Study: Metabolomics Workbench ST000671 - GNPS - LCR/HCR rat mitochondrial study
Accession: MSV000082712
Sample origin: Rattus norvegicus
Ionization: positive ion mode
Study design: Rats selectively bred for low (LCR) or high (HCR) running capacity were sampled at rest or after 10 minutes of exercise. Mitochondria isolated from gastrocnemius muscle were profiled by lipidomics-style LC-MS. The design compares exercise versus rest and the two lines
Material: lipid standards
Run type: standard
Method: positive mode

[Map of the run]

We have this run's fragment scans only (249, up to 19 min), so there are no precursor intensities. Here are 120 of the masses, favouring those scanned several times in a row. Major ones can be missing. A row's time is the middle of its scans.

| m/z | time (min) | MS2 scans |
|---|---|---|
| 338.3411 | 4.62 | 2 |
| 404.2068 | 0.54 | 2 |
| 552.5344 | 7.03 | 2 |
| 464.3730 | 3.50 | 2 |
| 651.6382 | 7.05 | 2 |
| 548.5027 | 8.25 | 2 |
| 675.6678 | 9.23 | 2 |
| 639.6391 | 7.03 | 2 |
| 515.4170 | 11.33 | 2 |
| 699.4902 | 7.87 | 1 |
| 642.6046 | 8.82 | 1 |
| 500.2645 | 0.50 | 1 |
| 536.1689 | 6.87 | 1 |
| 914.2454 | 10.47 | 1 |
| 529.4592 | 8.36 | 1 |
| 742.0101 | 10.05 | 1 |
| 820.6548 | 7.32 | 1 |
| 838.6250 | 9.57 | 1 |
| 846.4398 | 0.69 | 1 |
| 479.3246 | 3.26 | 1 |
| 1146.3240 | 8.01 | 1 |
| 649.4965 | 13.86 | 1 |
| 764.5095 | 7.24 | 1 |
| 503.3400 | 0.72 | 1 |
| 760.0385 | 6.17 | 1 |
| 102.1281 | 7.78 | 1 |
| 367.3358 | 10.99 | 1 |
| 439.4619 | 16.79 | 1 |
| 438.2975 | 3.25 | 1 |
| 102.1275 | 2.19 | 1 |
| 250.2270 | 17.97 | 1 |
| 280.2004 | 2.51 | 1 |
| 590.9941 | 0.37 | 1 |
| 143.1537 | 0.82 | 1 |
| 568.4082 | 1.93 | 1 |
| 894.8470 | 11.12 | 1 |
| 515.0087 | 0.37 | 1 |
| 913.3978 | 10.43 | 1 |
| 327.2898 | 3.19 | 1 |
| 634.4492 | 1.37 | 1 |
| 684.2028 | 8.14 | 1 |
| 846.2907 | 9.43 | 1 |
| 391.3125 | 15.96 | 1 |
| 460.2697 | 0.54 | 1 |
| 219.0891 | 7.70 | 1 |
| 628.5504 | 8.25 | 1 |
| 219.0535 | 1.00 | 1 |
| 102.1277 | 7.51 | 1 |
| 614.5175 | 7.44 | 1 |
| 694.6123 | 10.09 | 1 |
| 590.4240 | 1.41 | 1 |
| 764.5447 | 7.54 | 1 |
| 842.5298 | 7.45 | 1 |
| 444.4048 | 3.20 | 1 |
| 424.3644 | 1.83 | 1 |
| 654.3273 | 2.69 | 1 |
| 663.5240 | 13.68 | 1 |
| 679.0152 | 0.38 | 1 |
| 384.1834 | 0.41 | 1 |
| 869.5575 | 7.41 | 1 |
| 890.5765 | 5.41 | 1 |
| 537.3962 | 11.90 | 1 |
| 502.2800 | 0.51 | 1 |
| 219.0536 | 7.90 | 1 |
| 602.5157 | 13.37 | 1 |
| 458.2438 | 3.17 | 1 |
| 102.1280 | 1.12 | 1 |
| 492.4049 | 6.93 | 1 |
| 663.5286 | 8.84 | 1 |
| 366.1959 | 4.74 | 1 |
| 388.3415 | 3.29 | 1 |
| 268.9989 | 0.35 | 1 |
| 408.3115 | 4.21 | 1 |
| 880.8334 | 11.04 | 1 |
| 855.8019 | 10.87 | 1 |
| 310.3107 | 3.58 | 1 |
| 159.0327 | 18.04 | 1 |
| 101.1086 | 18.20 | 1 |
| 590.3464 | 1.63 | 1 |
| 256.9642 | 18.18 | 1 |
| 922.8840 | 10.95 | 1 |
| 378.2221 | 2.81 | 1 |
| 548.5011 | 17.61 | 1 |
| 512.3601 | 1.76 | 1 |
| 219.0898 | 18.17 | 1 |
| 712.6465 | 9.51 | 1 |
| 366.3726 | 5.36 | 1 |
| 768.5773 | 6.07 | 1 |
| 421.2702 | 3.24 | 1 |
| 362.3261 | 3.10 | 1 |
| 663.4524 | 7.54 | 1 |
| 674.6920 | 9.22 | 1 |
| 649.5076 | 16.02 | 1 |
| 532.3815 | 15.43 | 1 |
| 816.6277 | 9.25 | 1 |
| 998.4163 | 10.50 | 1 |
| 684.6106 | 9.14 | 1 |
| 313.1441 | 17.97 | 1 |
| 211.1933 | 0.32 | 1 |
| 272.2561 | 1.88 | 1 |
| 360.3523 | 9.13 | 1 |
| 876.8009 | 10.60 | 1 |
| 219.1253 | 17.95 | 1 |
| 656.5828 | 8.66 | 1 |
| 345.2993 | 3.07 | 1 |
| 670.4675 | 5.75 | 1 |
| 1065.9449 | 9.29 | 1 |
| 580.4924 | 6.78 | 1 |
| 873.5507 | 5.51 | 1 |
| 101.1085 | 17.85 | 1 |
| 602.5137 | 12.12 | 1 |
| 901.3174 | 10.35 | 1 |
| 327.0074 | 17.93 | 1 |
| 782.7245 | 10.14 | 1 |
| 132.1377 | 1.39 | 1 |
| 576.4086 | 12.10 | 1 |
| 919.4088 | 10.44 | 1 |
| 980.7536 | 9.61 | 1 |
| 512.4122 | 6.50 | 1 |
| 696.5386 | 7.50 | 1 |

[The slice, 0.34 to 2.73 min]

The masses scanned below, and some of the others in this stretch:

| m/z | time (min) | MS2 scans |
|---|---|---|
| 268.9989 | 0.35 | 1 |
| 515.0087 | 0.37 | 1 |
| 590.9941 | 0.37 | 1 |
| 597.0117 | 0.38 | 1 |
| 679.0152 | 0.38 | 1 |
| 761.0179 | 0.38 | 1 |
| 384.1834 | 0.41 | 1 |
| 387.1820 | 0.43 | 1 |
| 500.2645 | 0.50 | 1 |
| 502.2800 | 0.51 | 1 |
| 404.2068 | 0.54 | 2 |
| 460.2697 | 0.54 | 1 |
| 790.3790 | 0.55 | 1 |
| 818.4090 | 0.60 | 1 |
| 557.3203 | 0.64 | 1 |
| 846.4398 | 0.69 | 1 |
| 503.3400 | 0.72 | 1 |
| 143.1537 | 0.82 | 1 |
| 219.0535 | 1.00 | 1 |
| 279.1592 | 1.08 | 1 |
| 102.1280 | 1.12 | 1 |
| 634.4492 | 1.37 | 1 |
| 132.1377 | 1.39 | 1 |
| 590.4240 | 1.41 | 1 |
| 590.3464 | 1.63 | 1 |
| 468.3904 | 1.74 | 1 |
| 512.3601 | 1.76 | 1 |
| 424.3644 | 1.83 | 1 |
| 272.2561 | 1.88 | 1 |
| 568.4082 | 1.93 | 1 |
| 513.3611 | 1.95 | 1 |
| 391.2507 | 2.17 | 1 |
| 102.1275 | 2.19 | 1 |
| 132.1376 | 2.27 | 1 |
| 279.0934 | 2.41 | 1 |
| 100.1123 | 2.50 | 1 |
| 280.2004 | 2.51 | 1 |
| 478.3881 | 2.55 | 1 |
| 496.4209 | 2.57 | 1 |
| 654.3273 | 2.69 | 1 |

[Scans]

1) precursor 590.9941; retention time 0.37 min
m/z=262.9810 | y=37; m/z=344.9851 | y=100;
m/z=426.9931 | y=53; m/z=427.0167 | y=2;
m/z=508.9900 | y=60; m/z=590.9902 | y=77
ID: Reads as inorganic or metal-containing ion.

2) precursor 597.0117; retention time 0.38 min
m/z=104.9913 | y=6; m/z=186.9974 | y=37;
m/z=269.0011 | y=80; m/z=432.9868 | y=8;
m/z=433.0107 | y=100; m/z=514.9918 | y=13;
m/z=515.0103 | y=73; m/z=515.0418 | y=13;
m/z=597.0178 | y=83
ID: Reads as salt cluster ion (C14H21O14Na8+).

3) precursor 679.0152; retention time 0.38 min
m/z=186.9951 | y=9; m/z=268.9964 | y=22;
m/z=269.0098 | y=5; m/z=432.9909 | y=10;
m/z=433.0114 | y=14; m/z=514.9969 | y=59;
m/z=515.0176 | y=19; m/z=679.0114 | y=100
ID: Reads as salt cluster ion (C16H24O16Na9+). This scan alone may not settle the call.

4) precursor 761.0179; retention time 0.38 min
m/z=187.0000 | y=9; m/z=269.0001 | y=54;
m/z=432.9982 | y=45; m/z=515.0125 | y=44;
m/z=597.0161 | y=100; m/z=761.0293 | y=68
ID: Reads as salt cluster ion (C18H27O18Na10+).

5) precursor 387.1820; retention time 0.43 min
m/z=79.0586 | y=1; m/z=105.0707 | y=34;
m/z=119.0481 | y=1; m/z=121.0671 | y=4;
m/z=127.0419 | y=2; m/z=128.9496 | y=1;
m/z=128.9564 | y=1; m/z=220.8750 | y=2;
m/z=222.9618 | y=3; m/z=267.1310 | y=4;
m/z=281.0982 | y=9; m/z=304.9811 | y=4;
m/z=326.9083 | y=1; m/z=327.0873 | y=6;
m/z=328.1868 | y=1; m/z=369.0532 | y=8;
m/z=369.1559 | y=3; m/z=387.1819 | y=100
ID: Tentative composition C22H27O6+. This scan alone may not settle the call.

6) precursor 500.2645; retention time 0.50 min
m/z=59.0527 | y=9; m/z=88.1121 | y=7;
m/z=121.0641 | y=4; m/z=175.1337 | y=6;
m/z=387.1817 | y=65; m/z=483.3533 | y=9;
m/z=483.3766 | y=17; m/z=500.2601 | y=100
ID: Low-mass fragments fit 88.1121 C5H14N+. Tentative formulas, best first: C28H38NO7+ 0.16. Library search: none.

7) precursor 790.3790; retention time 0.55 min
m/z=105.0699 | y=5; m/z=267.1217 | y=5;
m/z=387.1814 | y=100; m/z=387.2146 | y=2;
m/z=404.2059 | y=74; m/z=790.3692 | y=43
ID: Tentative composition C44H56NO12+. Another ion of the same compound would help confirm this.
Assigned peaks:
- m/z 404.2059 C22H30NO6+
- m/z 387.1814 C22H27O6+
- m/z 267.1217 C14H19O5+
- m/z 105.0699 C8H9+

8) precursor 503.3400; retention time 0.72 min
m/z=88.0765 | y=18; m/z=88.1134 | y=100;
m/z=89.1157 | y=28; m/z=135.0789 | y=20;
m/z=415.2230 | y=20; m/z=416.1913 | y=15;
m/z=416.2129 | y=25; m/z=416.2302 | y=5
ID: Tentative composition C26H48NO8+. The selected precursor is its M+1 isotope peak.

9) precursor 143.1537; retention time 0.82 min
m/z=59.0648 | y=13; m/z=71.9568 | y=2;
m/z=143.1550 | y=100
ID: Tentative composition C8H19N2+. This scan alone may not settle the call.

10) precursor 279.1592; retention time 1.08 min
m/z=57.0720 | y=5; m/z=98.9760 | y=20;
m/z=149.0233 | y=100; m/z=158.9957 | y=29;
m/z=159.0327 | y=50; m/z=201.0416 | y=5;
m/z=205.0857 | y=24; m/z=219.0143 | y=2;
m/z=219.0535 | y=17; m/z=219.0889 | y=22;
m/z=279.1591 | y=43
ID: Reads as calcium adduct ion (CaC10H27N2O4+).

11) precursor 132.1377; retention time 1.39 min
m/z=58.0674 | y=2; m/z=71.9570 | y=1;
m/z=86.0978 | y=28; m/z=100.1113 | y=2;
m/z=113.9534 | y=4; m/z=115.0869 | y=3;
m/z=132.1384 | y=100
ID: Tentative composition C7H18NO+. The call may need more than this one scan.

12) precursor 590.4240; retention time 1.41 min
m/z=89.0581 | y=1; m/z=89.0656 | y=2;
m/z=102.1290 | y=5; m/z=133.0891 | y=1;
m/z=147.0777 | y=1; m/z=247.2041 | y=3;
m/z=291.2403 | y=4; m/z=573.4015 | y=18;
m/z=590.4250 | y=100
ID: Precursor loses NH3 to 573.4015. Low-mass fragments fit 102.1290 C6H16N+. Formula: undetermined. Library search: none.

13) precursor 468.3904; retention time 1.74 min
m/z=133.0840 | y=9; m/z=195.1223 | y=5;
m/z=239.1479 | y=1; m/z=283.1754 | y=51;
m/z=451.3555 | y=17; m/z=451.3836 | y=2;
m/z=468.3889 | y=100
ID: C24H54NO7+; most likely C24H50O7 as [M+NH4]+. No structure assigned. Class: Organooxygen compounds.
Possible structures for C24H50O7 [M+NH4]+ (probability):
- Hexaethylene glycol monododecyl ether, CCCCCCCCCCCCOCCOCCOCCOCCOCCOCCO: 0.45
- CCCCCCCCCCC(C)OCCOCCOCCOCCOCCOCCO (in silico): 0.04
- CCCCCCCC(CCCC)OCCOCCOCCOCCOCCOCCO: 0.03
- other: 0.48
Assigned peaks:
- m/z 468.3889 precursor
- m/z 283.1754 C12H27O7+ (loss of C12H27N)
- m/z 195.1223 C8H19O5+

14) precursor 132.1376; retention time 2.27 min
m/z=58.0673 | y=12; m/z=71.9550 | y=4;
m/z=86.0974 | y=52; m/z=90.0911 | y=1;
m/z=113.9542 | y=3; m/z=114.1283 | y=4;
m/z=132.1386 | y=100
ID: C7H18NO+; most likely C7H17NO as [M+H]+. No structure assigned. Class: Organonitrogen compounds.
Assigned peaks:
- m/z 132.1386 precursor
- m/z 114.1283 C7H16N+ (loss of H2O)
- m/z 86.0974 C5H12N+ (loss of C2H6O)

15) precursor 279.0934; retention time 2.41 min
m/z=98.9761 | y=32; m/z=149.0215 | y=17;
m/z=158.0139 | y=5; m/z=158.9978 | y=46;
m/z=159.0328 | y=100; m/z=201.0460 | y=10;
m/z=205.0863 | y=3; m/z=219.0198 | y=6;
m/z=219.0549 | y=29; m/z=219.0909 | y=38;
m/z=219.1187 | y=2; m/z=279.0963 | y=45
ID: Reads as metal adduct ion.

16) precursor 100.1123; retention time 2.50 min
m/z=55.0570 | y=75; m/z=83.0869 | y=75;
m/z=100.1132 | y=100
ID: Composition C6H14N+; not identified further.

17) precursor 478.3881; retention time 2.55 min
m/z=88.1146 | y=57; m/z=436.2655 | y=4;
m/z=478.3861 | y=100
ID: Tentative composition C29H52NO4+.

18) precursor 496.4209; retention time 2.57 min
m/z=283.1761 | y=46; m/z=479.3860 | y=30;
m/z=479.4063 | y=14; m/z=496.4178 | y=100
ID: C26H58NO7+; most likely C26H54O7 as [M+NH4]+. No structure assigned. This scan alone may not settle the call.
Assigned peaks:
- m/z 496.4178 precursor
- m/z 283.1761 C12H27O7+

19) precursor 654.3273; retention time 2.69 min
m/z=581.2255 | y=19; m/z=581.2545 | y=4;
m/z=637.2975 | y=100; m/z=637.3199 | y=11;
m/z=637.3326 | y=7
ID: Tentative composition C33H54NO8P2+. This scan alone may not settle the call.

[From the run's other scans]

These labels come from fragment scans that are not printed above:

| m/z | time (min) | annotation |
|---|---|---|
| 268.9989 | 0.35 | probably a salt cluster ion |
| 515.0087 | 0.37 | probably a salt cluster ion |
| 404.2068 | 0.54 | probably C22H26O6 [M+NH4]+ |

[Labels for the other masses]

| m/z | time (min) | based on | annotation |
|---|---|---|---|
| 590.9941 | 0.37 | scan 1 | probably an inorganic or metal-containing ion |
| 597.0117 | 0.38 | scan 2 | probably a salt cluster ion |
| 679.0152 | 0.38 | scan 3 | probably a salt cluster ion |
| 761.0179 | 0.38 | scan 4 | probably a salt cluster ion |
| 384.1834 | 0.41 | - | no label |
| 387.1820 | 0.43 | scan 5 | tentatively C22H27O6+ |
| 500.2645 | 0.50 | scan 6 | no label |
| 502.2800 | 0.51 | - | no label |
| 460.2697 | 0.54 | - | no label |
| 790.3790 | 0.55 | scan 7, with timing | probably [2M+NH4]+ of the molecule that gives 404.2068 (C22H26O6) |
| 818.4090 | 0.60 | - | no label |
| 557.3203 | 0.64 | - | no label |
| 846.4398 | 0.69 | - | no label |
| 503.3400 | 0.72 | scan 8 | perhaps an isotope peak of C26H48NO8+ |
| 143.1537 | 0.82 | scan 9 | tentatively C8H19N2+ |
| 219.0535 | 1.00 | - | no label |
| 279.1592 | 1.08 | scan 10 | probably a calcium adduct ion |
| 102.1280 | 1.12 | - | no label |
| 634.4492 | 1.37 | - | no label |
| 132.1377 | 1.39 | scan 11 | tentatively C7H18NO+ |
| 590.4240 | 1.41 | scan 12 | no label |
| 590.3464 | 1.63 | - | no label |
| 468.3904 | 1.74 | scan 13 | probably C24H50O7 [M+NH4]+ |
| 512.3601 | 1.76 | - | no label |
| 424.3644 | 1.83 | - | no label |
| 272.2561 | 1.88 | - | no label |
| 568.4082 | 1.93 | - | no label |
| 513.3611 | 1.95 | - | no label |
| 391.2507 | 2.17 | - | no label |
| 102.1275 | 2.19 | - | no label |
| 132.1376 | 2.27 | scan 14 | probably C7H17NO [M+H]+ |
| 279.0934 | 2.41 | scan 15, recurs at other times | probably a metal adduct ion (perhaps background, or a peak's tail) |
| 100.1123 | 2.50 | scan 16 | probably C6H14N+ |
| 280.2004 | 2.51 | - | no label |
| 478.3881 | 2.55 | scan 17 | tentatively C29H52NO4+ |
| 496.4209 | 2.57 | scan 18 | probably C26H54O7 [M+NH4]+ |
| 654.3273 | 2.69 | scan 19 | tentatively C33H54NO8P2+ |

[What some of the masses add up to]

- At 0.54 min, 2 masses probably come from one molecule, C22H26O6: 404.2068 [M+NH4]+ and 790.3790 [2M+NH4]+.